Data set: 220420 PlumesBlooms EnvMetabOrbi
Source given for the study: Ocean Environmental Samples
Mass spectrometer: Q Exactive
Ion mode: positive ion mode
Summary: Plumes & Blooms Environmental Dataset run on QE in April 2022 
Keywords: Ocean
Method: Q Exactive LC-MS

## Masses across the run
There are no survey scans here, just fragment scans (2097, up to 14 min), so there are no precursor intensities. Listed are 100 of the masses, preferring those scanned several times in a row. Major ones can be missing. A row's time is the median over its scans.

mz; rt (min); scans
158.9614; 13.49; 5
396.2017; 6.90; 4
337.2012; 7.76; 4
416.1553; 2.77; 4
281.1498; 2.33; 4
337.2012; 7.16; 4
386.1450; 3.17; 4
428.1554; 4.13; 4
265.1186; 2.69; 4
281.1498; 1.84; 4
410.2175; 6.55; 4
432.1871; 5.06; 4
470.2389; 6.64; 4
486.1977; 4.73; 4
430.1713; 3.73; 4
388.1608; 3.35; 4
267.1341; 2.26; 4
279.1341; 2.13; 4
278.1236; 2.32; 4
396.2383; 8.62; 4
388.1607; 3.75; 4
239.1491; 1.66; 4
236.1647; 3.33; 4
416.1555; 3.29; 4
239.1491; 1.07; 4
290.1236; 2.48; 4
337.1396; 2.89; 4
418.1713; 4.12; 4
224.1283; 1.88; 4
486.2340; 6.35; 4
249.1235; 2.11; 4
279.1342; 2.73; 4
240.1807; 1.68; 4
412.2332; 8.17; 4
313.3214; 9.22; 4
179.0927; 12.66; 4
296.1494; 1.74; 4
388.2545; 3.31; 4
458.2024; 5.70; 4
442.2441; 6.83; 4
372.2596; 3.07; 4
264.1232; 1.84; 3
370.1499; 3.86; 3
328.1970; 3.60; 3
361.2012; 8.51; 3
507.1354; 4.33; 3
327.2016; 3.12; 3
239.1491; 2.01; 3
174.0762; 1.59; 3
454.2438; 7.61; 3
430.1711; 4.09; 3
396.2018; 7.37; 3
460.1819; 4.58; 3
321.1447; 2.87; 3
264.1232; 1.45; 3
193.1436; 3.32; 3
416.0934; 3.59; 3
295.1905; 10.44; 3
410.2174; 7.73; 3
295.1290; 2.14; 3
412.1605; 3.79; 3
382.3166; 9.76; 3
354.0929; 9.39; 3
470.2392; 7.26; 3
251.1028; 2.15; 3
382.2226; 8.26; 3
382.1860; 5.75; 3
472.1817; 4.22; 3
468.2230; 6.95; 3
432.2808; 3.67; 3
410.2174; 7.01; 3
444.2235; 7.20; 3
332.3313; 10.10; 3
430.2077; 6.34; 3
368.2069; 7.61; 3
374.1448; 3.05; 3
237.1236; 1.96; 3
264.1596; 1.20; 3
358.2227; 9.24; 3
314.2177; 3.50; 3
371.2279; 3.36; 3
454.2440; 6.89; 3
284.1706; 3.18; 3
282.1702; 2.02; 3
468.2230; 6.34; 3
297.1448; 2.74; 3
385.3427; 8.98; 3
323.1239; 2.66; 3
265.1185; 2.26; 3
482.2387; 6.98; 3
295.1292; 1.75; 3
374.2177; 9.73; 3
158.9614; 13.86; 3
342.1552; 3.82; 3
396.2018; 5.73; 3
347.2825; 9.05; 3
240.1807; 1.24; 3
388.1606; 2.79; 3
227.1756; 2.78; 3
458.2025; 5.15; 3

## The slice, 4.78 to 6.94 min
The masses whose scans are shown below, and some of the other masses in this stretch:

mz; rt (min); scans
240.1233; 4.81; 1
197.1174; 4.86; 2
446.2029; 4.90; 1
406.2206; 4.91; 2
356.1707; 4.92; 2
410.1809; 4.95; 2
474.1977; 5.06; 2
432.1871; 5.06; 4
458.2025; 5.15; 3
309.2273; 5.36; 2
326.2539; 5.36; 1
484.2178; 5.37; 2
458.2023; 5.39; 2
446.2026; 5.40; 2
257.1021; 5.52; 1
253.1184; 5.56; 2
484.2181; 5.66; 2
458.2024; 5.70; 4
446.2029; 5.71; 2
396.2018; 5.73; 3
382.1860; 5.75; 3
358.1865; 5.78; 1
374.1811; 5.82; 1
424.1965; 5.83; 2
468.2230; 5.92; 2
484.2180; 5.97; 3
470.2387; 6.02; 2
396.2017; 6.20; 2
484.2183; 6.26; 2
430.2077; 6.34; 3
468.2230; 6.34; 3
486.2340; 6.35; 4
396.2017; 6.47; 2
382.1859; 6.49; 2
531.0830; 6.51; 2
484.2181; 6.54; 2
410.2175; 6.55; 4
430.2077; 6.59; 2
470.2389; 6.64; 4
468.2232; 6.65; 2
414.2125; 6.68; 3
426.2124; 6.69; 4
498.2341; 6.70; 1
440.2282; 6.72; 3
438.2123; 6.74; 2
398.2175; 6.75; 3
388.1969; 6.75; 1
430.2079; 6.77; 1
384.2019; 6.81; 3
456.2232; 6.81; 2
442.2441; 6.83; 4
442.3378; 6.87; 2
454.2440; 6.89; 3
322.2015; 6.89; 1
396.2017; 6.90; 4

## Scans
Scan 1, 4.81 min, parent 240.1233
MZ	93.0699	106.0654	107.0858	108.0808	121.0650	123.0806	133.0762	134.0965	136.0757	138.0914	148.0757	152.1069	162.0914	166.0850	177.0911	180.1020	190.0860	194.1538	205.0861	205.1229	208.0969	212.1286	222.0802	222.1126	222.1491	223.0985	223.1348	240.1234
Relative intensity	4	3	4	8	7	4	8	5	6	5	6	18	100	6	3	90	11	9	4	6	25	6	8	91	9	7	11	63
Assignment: Composition C12H18NO4+; not identified further.
Peak formulas, by exact mass:
108.0808: C7H10N+ (C5H8O4 lost)
121.0650: C8H9O+ (C4H9NO3 lost)
123.0806: C8H11O+ (C4H7NO3 lost)
134.0965: C9H12N+ (C3H6O4 lost)
136.0757: C8H10NO+ (C4H8O3 lost)
138.0914: C8H12NO+ (C4H6O3 lost)
148.0757: C9H10NO+ (C3H8O3 lost)
152.1069: C9H14NO+ (C3H4O3 lost)
162.0914: C10H12NO+ (C2H6O3 lost)
180.1020: C10H14NO2+ (C2H4O2 lost)
190.0860: C11H12NO2+
205.0861: C12H13O3+ (H2O + NH3 lost)
208.0969: C11H14NO3+ (CH4O lost)
212.1286: C11H18NO3+ (CO lost)
222.1126: C12H16NO3+ (H2O lost)
240.1234: C12H18NO4+ (precursor)

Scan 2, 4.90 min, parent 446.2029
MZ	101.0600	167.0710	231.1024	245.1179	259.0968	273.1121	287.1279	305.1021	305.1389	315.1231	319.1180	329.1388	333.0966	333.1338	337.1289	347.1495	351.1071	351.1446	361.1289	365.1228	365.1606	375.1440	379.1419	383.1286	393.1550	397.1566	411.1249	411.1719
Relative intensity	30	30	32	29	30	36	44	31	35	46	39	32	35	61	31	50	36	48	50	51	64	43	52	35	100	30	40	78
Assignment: Composition C20H32NO10+; not identified further.
Peak formulas, by exact mass:
101.0600: C5H9O2+
167.0710: C9H11O3+
231.1024: C14H15O3+
245.1179: C15H17O3+
287.1279: C17H19O4+
305.1389: C17H21O5+
315.1231: C18H19O5+
319.1180: C17H19O6+
329.1388: C19H21O5+
333.0966: C17H17O7+
333.1338: C18H21O6+
337.1289: C17H21O7+
347.1495: C19H23O6+
351.1071: C17H19O8+
351.1446: C18H23O7+
361.1289: C19H21O7+
365.1228: C18H21O8+
365.1606: C19H25O7+
375.1440: C20H23O7+
393.1550: C20H25O8+ (2 H2O + NH3 lost)

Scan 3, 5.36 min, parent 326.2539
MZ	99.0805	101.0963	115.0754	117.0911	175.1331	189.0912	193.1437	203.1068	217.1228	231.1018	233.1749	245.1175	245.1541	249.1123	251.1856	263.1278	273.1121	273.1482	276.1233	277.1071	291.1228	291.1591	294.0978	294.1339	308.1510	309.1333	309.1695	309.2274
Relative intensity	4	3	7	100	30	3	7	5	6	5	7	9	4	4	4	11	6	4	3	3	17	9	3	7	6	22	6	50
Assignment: C15H36NO6+; most likely C15H32O6 as [M+NH4]+. No structure assigned.
Peak formulas, by exact mass:
99.0805: C6H11O+
115.0754: C6H11O2+
117.0911: C6H13O2+
175.1331: C9H19O3+
193.1437: C9H21O4+ (C6H15NO2 lost)
233.1749: C12H25O4+
251.1856: C12H27O5+ (C3H9NO lost)
309.2274: C15H33O6+ (NH3 lost)

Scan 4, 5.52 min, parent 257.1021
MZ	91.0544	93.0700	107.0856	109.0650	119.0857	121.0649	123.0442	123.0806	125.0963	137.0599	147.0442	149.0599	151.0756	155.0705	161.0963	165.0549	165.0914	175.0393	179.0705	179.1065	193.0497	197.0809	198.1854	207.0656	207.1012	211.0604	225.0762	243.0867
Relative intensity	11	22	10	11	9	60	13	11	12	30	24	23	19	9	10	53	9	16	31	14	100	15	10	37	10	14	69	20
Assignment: C12H17O6+; most likely C12H16O6 as [M+H]+. No structure assigned.
Peak formulas, by exact mass:
91.0544: C7H7+ (C5H10O6 lost)
93.0700: C7H9+ (C5H8O6 lost)
107.0856: C8H11+ (C4H6O6 lost)
109.0650: C7H9O+ (C5H8O5 lost)
119.0857: C9H11+ (C3H6O6 lost)
121.0649: C8H9O+ (C4H8O5 lost)
123.0442: C7H7O2+ (C5H10O4 lost)
123.0806: C8H11O+ (C4H6O5 lost)
125.0963: C8H13O+ (C4H4O5 lost)
137.0599: C8H9O2+ (C4H8O4 lost)
147.0442: C9H7O2+
149.0599: C9H9O2+ (C3H8O4 lost)
151.0756: C9H11O2+ (C3H6O4 lost)
155.0705: C8H11O3+ (C4H6O3 lost)
161.0963: C11H13O+ (CH4O5 lost)
165.0549: C9H9O3+ (C3H8O3 lost)
165.0914: C10H13O2+ (C2H4O4 lost)
175.0393: C10H7O3+
179.0705: C10H11O3+ (C2H6O3 lost)
179.1065: C11H15O2+ (CH2O4 lost)
193.0497: C10H9O4+
197.0809: C10H13O4+ (C2H4O2 lost)
207.0656: C11H11O4+
211.0604: C10H11O5+ (C2H6O lost)
225.0762: C11H13O5+ (CH4O lost)
243.0867: C11H15O6+ (CH2 lost)

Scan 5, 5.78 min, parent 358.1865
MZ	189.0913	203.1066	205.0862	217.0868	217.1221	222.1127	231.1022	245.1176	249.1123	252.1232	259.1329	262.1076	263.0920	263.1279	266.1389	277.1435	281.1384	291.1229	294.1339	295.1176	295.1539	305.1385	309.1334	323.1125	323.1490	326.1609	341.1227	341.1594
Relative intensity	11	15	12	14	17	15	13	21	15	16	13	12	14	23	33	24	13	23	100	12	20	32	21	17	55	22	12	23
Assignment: Composition C17H28NO7+; not identified further.
Peak formulas, by exact mass:
189.0913: C12H13O2+
217.1221: C14H17O2+
222.1127: C12H16NO3+ (C5H12O4 lost)
231.1022: C14H15O3+
245.1176: C15H17O3+
249.1123: C14H17O4+
252.1232: C13H18NO4+ (C4H10O3 lost)
259.1329: C16H19O3+
262.1076: C14H16NO4+
263.0920: C14H15O5+
263.1279: C15H19O4+
266.1389: C14H20NO4+ (C3H8O3 lost)
277.1435: C16H21O4+
281.1384: C15H21O5+ (C2H7NO2 lost)
291.1229: C16H19O5+
294.1339: C15H20NO5+
295.1176: C15H19O6+
295.1539: C16H23O5+ (CH5NO2 lost)
305.1385: C17H21O5+ (2 H2O + NH3 lost)
309.1334: C16H21O6+
323.1490: C17H23O6+ (H2O + NH3 lost)
326.1609: C16H24NO6+ (CH4O lost)
341.1594: C17H25O7+ (NH3 lost)

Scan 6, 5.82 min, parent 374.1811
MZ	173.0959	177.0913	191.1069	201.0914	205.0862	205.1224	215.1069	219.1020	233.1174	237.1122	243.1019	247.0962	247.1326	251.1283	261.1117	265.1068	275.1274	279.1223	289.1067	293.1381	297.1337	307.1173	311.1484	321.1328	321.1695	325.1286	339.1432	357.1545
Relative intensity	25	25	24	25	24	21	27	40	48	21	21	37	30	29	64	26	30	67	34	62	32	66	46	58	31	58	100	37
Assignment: C17H28NO8+; most likely C17H24O8 as [M+NH4]+. No structure assigned.
Peak formulas, by exact mass:
173.0959: C12H13O+
177.0913: C11H13O2+ (C6H15NO6 lost)
191.1069: C12H15O2+ (C5H13NO6 lost)
201.0914: C13H13O2+
205.0862: C12H13O3+
205.1224: C13H17O2+ (C4H11NO6 lost)
215.1069: C14H15O2+
233.1174: C14H17O3+
237.1122: C13H17O4+ (C4H11NO4 lost)
243.1019: C15H15O3+
247.0962: C14H15O4+
247.1326: C15H19O3+
251.1283: C14H19O4+ (C3H9NO4 lost)
261.1117: C15H17O4+
265.1068: C14H17O5+
275.1274: C16H19O4+
279.1223: C15H19O5+
289.1067: C16H17O5+
293.1381: C16H21O5+
297.1337: C15H21O6+ (C2H7NO2 lost)
307.1173: C16H19O6+
311.1484: C16H23O6+ (CH5NO2 lost)
321.1328: C17H21O6+ (2 H2O + NH3 lost)
325.1286: C16H21O7+
357.1545: C17H25O8+ (NH3 lost)

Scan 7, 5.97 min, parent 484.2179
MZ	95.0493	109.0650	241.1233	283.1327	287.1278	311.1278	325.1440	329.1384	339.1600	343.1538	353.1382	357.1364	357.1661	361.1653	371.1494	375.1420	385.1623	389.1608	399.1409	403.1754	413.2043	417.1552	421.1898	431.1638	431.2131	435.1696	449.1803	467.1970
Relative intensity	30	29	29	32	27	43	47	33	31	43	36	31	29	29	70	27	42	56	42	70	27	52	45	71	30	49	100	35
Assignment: Composition C23H34NO10+; not identified further.
Peak formulas, by exact mass:
95.0493: C6H7O+
109.0650: C7H9O+
241.1233: C16H17O2+
287.1278: C17H19O4+ (C6H15NO6 lost)
325.1440: C20H21O4+
339.1600: C21H23O4+
343.1538: C20H23O5+
353.1382: C21H21O5+
361.1653: C20H25O6+ (C3H9NO4 lost)
371.1494: C21H23O6+
389.1608: C21H25O7+
403.1754: C22H27O7+
413.2043: C20H31NO8+•
417.1552: C22H25O8+
449.1803: C23H29O9+ (H2O + NH3 lost)

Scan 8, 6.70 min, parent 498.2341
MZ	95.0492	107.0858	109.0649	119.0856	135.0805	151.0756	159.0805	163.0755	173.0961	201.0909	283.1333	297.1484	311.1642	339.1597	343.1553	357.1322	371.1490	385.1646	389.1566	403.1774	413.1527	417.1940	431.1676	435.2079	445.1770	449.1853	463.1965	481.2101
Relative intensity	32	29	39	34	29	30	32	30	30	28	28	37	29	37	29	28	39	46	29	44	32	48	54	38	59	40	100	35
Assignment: Composition C24H36NO10+; not identified further.
Peak formulas, by exact mass:
95.0492: C6H7O+
107.0858: C8H11+
109.0649: C7H9O+
119.0856: C9H11+
135.0805: C9H11O+
151.0756: C9H11O2+
159.0805: C11H11O+
163.0755: C10H11O2+
173.0961: C12H13O+
201.0909: C13H13O2+
339.1597: C21H23O4+
371.1490: C21H23O6+
385.1646: C22H25O6+
463.1965: C24H31O9+ (H2O + NH3 lost)

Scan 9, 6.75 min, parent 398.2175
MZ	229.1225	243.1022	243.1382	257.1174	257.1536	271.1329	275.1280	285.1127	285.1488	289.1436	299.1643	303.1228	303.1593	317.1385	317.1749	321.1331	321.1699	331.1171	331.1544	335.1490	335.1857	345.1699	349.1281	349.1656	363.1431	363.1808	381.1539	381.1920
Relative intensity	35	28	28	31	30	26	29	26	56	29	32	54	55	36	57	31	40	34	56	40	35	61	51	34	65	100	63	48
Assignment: C20H32NO7+; most likely C20H28O7 as [M+NH4]+. No structure assigned.
Peak formulas, by exact mass:
257.1536: C17H21O2+
271.1329: C17H19O3+
285.1127: C17H17O4+
285.1488: C18H21O3+
289.1436: C17H21O4+
299.1643: C19H23O3+
303.1228: C17H19O5+
303.1593: C18H23O4+
317.1385: C18H21O5+
317.1749: C19H25O4+
321.1331: C17H21O6+
321.1699: C18H25O5+ (C2H7NO2 lost)
331.1544: C19H23O5+
335.1490: C18H23O6+
335.1857: C19H27O5+ (CH5NO2 lost)
345.1699: C20H25O5+ (2 H2O + NH3 lost)
349.1656: C19H25O6+
363.1808: C20H27O6+ (H2O + NH3 lost)
381.1920: C20H29O7+ (NH3 lost)

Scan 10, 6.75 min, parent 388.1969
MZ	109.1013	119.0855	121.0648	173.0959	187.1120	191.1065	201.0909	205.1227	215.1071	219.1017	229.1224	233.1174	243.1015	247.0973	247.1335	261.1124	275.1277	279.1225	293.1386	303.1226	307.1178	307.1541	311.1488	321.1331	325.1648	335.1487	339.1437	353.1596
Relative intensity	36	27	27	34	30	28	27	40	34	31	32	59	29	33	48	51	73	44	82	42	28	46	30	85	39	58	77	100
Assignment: C18H30NO8+; most likely C18H26O8 as [M+NH4]+. No structure assigned.
Peak formulas, by exact mass:
109.1013: C8H13+
119.0855: C9H11+
121.0648: C8H9O+
173.0959: C12H13O+
187.1120: C13H15O+
191.1065: C12H15O2+ (C6H15NO6 lost)
201.0909: C13H13O2+
205.1227: C13H17O2+ (C5H13NO6 lost)
229.1224: C15H17O2+
243.1015: C15H15O3+
247.1335: C15H19O3+
261.1124: C15H17O4+
275.1277: C16H19O4+
279.1225: C15H19O5+
293.1386: C16H21O5+
303.1226: C17H19O5+
307.1178: C16H19O6+
307.1541: C17H23O5+
311.1488: C16H23O6+ (C2H7NO2 lost)
321.1331: C17H21O6+
325.1648: C17H25O6+ (CH5NO2 lost)
335.1487: C18H23O6+ (2 H2O + NH3 lost)
339.1437: C17H23O7+
353.1596: C18H25O7+ (H2O + NH3 lost)

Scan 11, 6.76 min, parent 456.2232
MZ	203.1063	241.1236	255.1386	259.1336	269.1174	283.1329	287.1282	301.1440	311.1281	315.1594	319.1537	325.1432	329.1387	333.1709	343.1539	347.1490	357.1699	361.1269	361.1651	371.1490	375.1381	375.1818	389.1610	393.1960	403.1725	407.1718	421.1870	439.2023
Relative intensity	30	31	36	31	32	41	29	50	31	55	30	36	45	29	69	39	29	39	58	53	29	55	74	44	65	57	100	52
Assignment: C22H34NO9+; most likely C22H30O9 as [M+NH4]+. No structure assigned.
Peak formulas, by exact mass:
203.1063: C13H15O2+
259.1336: C16H19O3+ (C6H15NO6 lost)
311.1281: C19H19O4+
315.1594: C19H23O4+
319.1537: C18H23O5+ (C4H11NO4 lost)
325.1432: C20H21O4+
329.1387: C19H21O5+
333.1709: C19H25O5+ (C3H9NO4 lost)
343.1539: C20H23O5+
347.1490: C19H23O6+
357.1699: C21H25O5+
361.1651: C20H25O6+
371.1490: C21H23O6+
389.1610: C21H25O7+
421.1870: C22H29O8+ (H2O + NH3 lost)

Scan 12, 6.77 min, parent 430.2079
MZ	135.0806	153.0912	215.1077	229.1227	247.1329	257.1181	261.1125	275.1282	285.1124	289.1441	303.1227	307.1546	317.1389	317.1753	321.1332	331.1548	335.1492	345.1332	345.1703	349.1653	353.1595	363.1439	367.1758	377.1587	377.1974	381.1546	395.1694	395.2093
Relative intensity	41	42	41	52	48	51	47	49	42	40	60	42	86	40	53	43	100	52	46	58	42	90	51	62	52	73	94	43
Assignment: C20H32NO9+; most likely C20H28O9 as [M+NH4]+. No structure assigned.
Peak formulas, by exact mass:
135.0806: C9H11O+
153.0912: C9H13O2+
215.1077: C14H15O2+
229.1227: C15H17O2+
247.1329: C15H19O3+ (C5H13NO6 lost)
285.1124: C17H17O4+
289.1441: C17H21O4+
303.1227: C17H19O5+
307.1546: C17H23O5+ (C3H9NO4 lost)
317.1389: C18H21O5+
317.1753: C19H25O4+
321.1332: C17H21O6+
331.1548: C19H23O5+
335.1492: C18H23O6+
345.1332: C19H21O6+
349.1653: C19H25O6+
353.1595: C18H25O7+ (C2H7NO2 lost)
363.1439: C19H23O7+
367.1758: C19H27O7+ (CH5NO2 lost)
381.1546: C19H25O8+
395.1694: C20H27O8+ (H2O + NH3 lost)

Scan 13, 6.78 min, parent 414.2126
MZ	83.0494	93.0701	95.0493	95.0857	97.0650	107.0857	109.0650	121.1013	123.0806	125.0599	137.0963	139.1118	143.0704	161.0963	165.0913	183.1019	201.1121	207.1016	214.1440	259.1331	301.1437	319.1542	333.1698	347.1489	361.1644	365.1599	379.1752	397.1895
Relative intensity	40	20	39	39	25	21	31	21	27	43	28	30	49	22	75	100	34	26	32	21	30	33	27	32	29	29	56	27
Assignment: Composition C20H32NO8+; not identified further.
Peak formulas, by exact mass:
83.0494: C5H7O+
93.0701: C7H9+
95.0493: C6H7O+
95.0857: C7H11+
97.0650: C6H9O+
107.0857: C8H11+
109.0650: C7H9O+
121.1013: C9H13+
123.0806: C8H11O+
125.0599: C7H9O2+
137.0963: C9H13O+
139.1118: C9H15O+
143.0704: C7H11O3+
161.0963: C11H13O+
165.0913: C10H13O2+
183.1019: C10H15O3+
201.1121: C10H17O4+
207.1016: C12H15O3+
214.1440: C11H20NO3+
301.1437: C18H21O4+
319.1542: C18H23O5+
333.1698: C19H25O5+
347.1489: C19H23O6+
361.1644: C20H25O6+ (2 H2O + NH3 lost)
365.1599: C19H25O7+
379.1752: C20H27O7+ (H2O + NH3 lost)

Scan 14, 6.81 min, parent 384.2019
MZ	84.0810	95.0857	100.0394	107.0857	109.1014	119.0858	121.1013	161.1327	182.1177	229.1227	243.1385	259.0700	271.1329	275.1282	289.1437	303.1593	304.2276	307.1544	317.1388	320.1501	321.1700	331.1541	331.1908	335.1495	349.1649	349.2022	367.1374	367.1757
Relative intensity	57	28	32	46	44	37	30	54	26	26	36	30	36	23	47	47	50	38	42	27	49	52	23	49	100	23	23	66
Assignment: Composition C19H30NO7+; not identified further.
Peak formulas, by exact mass:
95.0857: C7H11+
107.0857: C8H11+
109.1014: C8H13+
119.0858: C9H11+
121.1013: C9H13+
161.1327: C12H17+
182.1177: C10H16NO2+
243.1385: C16H19O2+
271.1329: C17H19O3+
275.1282: C16H19O4+
289.1437: C17H21O4+
303.1593: C18H23O4+
307.1544: C17H23O5+ (C2H7NO2 lost)
317.1388: C18H21O5+
320.1501: C17H22NO5+
321.1700: C18H25O5+ (CH5NO2 lost)
331.1541: C19H23O5+ (2 H2O + NH3 lost)
335.1495: C18H23O6+
349.1649: C19H25O6+ (H2O + NH3 lost)
367.1757: C19H27O7+ (NH3 lost)

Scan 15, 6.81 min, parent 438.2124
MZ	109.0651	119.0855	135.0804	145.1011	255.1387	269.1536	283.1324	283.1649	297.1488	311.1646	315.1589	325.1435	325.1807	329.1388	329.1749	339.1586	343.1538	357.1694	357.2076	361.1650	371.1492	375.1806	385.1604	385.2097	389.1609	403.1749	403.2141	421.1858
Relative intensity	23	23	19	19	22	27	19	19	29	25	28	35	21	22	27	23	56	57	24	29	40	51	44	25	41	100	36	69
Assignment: Composition C22H32NO8+; not identified further.
Peak formulas, by exact mass:
109.0651: C7H9O+
119.0855: C9H11+
135.0804: C9H11O+
145.1011: C11H13+
255.1387: C17H19O2+ (C5H13NO6 lost)
269.1536: C18H21O2+ (C4H11NO6 lost)
297.1488: C19H21O3+
311.1646: C20H23O3+
315.1589: C19H23O4+ (C3H9NO4 lost)
325.1435: C20H21O4+
325.1807: C21H25O3+
329.1388: C19H21O5+
329.1749: C20H25O4+ (C2H7NO4 lost)
339.1586: C21H23O4+
343.1538: C20H23O5+
357.1694: C21H25O5+
361.1650: C20H25O6+ (C2H7NO2 lost)
371.1492: C21H23O6+
375.1806: C21H27O6+ (CH5NO2 lost)
385.2097: C19H31NO7+•
389.1609: C21H25O7+
403.1749: C22H27O7+ (H2O + NH3 lost)
421.1858: C22H29O8+ (NH3 lost)

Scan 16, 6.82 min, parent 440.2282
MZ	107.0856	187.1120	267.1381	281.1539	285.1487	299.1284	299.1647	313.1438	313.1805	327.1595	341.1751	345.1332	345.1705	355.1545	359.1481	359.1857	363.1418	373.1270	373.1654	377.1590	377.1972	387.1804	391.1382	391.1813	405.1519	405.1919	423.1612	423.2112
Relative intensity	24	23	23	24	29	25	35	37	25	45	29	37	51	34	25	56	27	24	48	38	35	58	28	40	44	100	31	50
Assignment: C22H34NO8+; most likely C22H30O8 as [M+NH4]+. No structure assigned.
Peak formulas, by exact mass:
107.0856: C8H11+
187.1120: C13H15O+
281.1539: C19H21O2+
299.1647: C19H23O3+
313.1438: C19H21O4+
313.1805: C20H25O3+
327.1595: C20H23O4+
341.1751: C21H25O4+
345.1332: C19H21O6+
345.1705: C20H25O5+
355.1545: C21H23O5+
359.1857: C21H27O5+
373.1654: C21H25O6+
377.1590: C20H25O7+
377.1972: C21H29O6+ (CH5NO2 lost)
387.1804: C22H27O6+ (2 H2O + NH3 lost)
405.1919: C22H29O7+ (H2O + NH3 lost)

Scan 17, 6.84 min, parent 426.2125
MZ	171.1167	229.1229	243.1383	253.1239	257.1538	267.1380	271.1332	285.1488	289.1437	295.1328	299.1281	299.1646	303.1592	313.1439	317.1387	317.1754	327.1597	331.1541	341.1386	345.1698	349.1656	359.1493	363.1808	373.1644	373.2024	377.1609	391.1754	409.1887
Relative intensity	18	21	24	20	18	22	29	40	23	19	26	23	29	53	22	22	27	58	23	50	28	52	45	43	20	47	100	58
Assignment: C21H32NO8+; most likely C21H28O8 as [M+NH4]+. No structure assigned.
Peak formulas, by exact mass:
171.1167: C13H15+
229.1229: C15H17O2+ (C6H15NO6 lost)
243.1383: C16H19O2+ (C5H13NO6 lost)
257.1538: C17H21O2+ (C4H11NO6 lost)
267.1380: C18H19O2+
285.1488: C18H21O3+
289.1437: C17H21O4+ (C4H11NO4 lost)
295.1328: C19H19O3+
299.1281: C18H19O4+
299.1646: C19H23O3+
303.1592: C18H23O4+ (C3H9NO4 lost)
313.1439: C19H21O4+
317.1387: C18H21O5+
317.1754: C19H25O4+ (C2H7NO4 lost)
327.1597: C20H23O4+
331.1541: C19H23O5+
341.1386: C20H21O5+
345.1698: C20H25O5+
349.1656: C19H25O6+ (C2H7NO2 lost)
359.1493: C20H23O6+
363.1808: C20H27O6+ (CH5NO2 lost)
373.1644: C21H25O6+ (2 H2O + NH3 lost)
377.1609: C20H25O7+
391.1754: C21H27O7+ (H2O + NH3 lost)

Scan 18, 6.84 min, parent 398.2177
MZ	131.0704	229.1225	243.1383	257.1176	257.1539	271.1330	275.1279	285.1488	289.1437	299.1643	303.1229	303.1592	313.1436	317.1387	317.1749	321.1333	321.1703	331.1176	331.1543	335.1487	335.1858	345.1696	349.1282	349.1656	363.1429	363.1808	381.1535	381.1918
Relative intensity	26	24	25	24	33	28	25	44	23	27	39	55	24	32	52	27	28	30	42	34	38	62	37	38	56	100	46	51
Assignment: C20H32NO7+; most likely C20H28O7 as [M+NH4]+. No structure assigned.
Peak formulas, by exact mass:
131.0704: C6H11O3+
257.1539: C17H21O2+
271.1330: C17H19O3+
285.1488: C18H21O3+
289.1437: C17H21O4+
299.1643: C19H23O3+
303.1229: C17H19O5+
303.1592: C18H23O4+
313.1436: C19H21O4+
317.1387: C18H21O5+
317.1749: C19H25O4+
321.1333: C17H21O6+
321.1703: C18H25O5+ (C2H7NO2 lost)
331.1543: C19H23O5+
335.1487: C18H23O6+
335.1858: C19H27O5+ (CH5NO2 lost)
345.1696: C20H25O5+ (2 H2O + NH3 lost)
349.1656: C19H25O6+
363.1808: C20H27O6+ (H2O + NH3 lost)
381.1918: C20H29O7+ (NH3 lost)

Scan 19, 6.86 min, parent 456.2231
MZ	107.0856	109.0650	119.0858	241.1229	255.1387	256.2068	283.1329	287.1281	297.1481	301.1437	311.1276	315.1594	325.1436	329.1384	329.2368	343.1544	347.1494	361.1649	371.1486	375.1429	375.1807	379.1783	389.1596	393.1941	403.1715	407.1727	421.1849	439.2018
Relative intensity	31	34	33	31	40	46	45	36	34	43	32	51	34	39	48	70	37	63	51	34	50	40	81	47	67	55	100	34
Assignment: Composition C22H34NO9+; not identified further.
Peak formulas, by exact mass:
107.0856: C8H11+
109.0650: C7H9O+
119.0858: C9H11+
241.1229: C16H17O2+
256.2068: C18H26N+
297.1481: C19H21O3+
311.1276: C19H19O4+
315.1594: C19H23O4+
325.1436: C20H21O4+
329.1384: C19H21O5+
343.1544: C20H23O5+
347.1494: C19H23O6+
361.1649: C20H25O6+
371.1486: C21H23O6+
375.1807: C21H27O6+
389.1596: C21H25O7+
421.1849: C22H29O8+ (H2O + NH3 lost)

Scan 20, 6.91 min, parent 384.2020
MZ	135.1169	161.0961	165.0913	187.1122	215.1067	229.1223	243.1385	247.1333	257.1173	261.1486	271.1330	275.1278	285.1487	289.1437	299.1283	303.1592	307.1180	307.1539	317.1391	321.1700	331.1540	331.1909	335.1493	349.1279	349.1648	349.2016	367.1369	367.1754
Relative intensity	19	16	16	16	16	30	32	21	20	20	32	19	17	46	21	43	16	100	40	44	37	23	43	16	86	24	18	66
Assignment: C19H30NO7+; most likely C19H26O7 as [M+NH4]+. No structure assigned.
Peak formulas, by exact mass:
135.1169: C10H15+
161.0961: C11H13O+
165.0913: C10H13O2+
187.1122: C13H15O+ (C6H15NO6 lost)
243.1385: C16H19O2+
247.1333: C15H19O3+ (C4H11NO4 lost)
257.1173: C16H17O3+
261.1486: C16H21O3+ (C3H9NO4 lost)
271.1330: C17H19O3+
275.1278: C16H19O4+
285.1487: C18H21O3+
289.1437: C17H21O4+
299.1283: C18H19O4+
303.1592: C18H23O4+
307.1180: C16H19O6+
307.1539: C17H23O5+ (C2H7NO2 lost)
317.1391: C18H21O5+
321.1700: C18H25O5+ (CH5NO2 lost)
331.1540: C19H23O5+ (2 H2O + NH3 lost)
335.1493: C18H23O6+
349.1648: C19H25O6+ (H2O + NH3 lost)
367.1754: C19H27O7+ (NH3 lost)

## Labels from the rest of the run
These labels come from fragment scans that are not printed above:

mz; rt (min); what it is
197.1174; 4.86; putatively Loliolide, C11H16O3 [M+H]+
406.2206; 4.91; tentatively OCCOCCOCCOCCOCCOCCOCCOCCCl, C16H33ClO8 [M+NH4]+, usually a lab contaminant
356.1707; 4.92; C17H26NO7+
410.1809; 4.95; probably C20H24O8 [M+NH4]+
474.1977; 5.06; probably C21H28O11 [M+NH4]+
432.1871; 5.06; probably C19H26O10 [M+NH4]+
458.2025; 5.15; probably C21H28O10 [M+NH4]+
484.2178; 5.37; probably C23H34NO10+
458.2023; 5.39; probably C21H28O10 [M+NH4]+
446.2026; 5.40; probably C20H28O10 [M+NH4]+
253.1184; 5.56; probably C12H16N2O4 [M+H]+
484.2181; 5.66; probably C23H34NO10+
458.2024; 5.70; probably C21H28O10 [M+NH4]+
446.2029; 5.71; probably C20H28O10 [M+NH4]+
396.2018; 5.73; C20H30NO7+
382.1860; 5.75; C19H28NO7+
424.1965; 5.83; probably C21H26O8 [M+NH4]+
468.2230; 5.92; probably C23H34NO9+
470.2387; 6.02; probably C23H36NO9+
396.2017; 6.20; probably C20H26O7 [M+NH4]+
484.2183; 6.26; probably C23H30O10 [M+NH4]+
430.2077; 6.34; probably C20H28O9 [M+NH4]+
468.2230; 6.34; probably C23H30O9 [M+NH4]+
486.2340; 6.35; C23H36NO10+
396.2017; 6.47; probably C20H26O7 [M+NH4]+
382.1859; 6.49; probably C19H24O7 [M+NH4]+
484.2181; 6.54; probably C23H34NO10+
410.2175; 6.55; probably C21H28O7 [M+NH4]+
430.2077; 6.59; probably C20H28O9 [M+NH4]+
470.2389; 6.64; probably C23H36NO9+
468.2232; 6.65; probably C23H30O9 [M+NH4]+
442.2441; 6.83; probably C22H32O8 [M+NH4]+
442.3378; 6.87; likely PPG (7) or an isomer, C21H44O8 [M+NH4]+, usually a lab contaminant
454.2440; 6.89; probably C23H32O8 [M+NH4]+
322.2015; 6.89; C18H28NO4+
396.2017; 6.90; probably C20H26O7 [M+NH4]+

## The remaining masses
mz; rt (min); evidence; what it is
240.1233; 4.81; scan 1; C12H18NO4+
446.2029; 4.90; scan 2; C20H32NO10+
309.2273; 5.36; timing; probably [M+H]+ of the molecule that gives 326.2539 (C15H32O6)
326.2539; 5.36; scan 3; probably C15H32O6 [M+NH4]+
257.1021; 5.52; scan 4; probably C12H16O6 [M+H]+
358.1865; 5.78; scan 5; C17H28NO7+
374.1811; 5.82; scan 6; probably C17H24O8 [M+NH4]+
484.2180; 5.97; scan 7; C23H34NO10+
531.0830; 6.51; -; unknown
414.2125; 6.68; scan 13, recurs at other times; C20H32NO8+ (perhaps background, or a peak's tail)
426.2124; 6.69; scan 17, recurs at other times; probably C21H28O8 [M+NH4]+ (perhaps background, or a peak's tail)
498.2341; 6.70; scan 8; C24H36NO10+
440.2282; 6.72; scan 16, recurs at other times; probably C22H30O8 [M+NH4]+ (perhaps background, or a peak's tail)
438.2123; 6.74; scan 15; C22H32NO8+
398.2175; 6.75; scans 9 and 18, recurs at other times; probably C20H28O7 [M+NH4]+ (perhaps background, or a peak's tail)
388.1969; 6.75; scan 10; probably C18H26O8 [M+NH4]+
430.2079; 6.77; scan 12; probably C20H28O9 [M+NH4]+
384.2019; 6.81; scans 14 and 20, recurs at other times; probably C19H26O7 [M+NH4]+ (perhaps background, or a peak's tail)
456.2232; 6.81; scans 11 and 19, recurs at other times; probably C22H30O9 [M+NH4]+ (perhaps background, or a peak's tail)

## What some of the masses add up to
- At 5.36 min, 2 masses probably come from one molecule, C15H32O6: 326.2539 [M+NH4]+ and 309.2273 [M+H]+.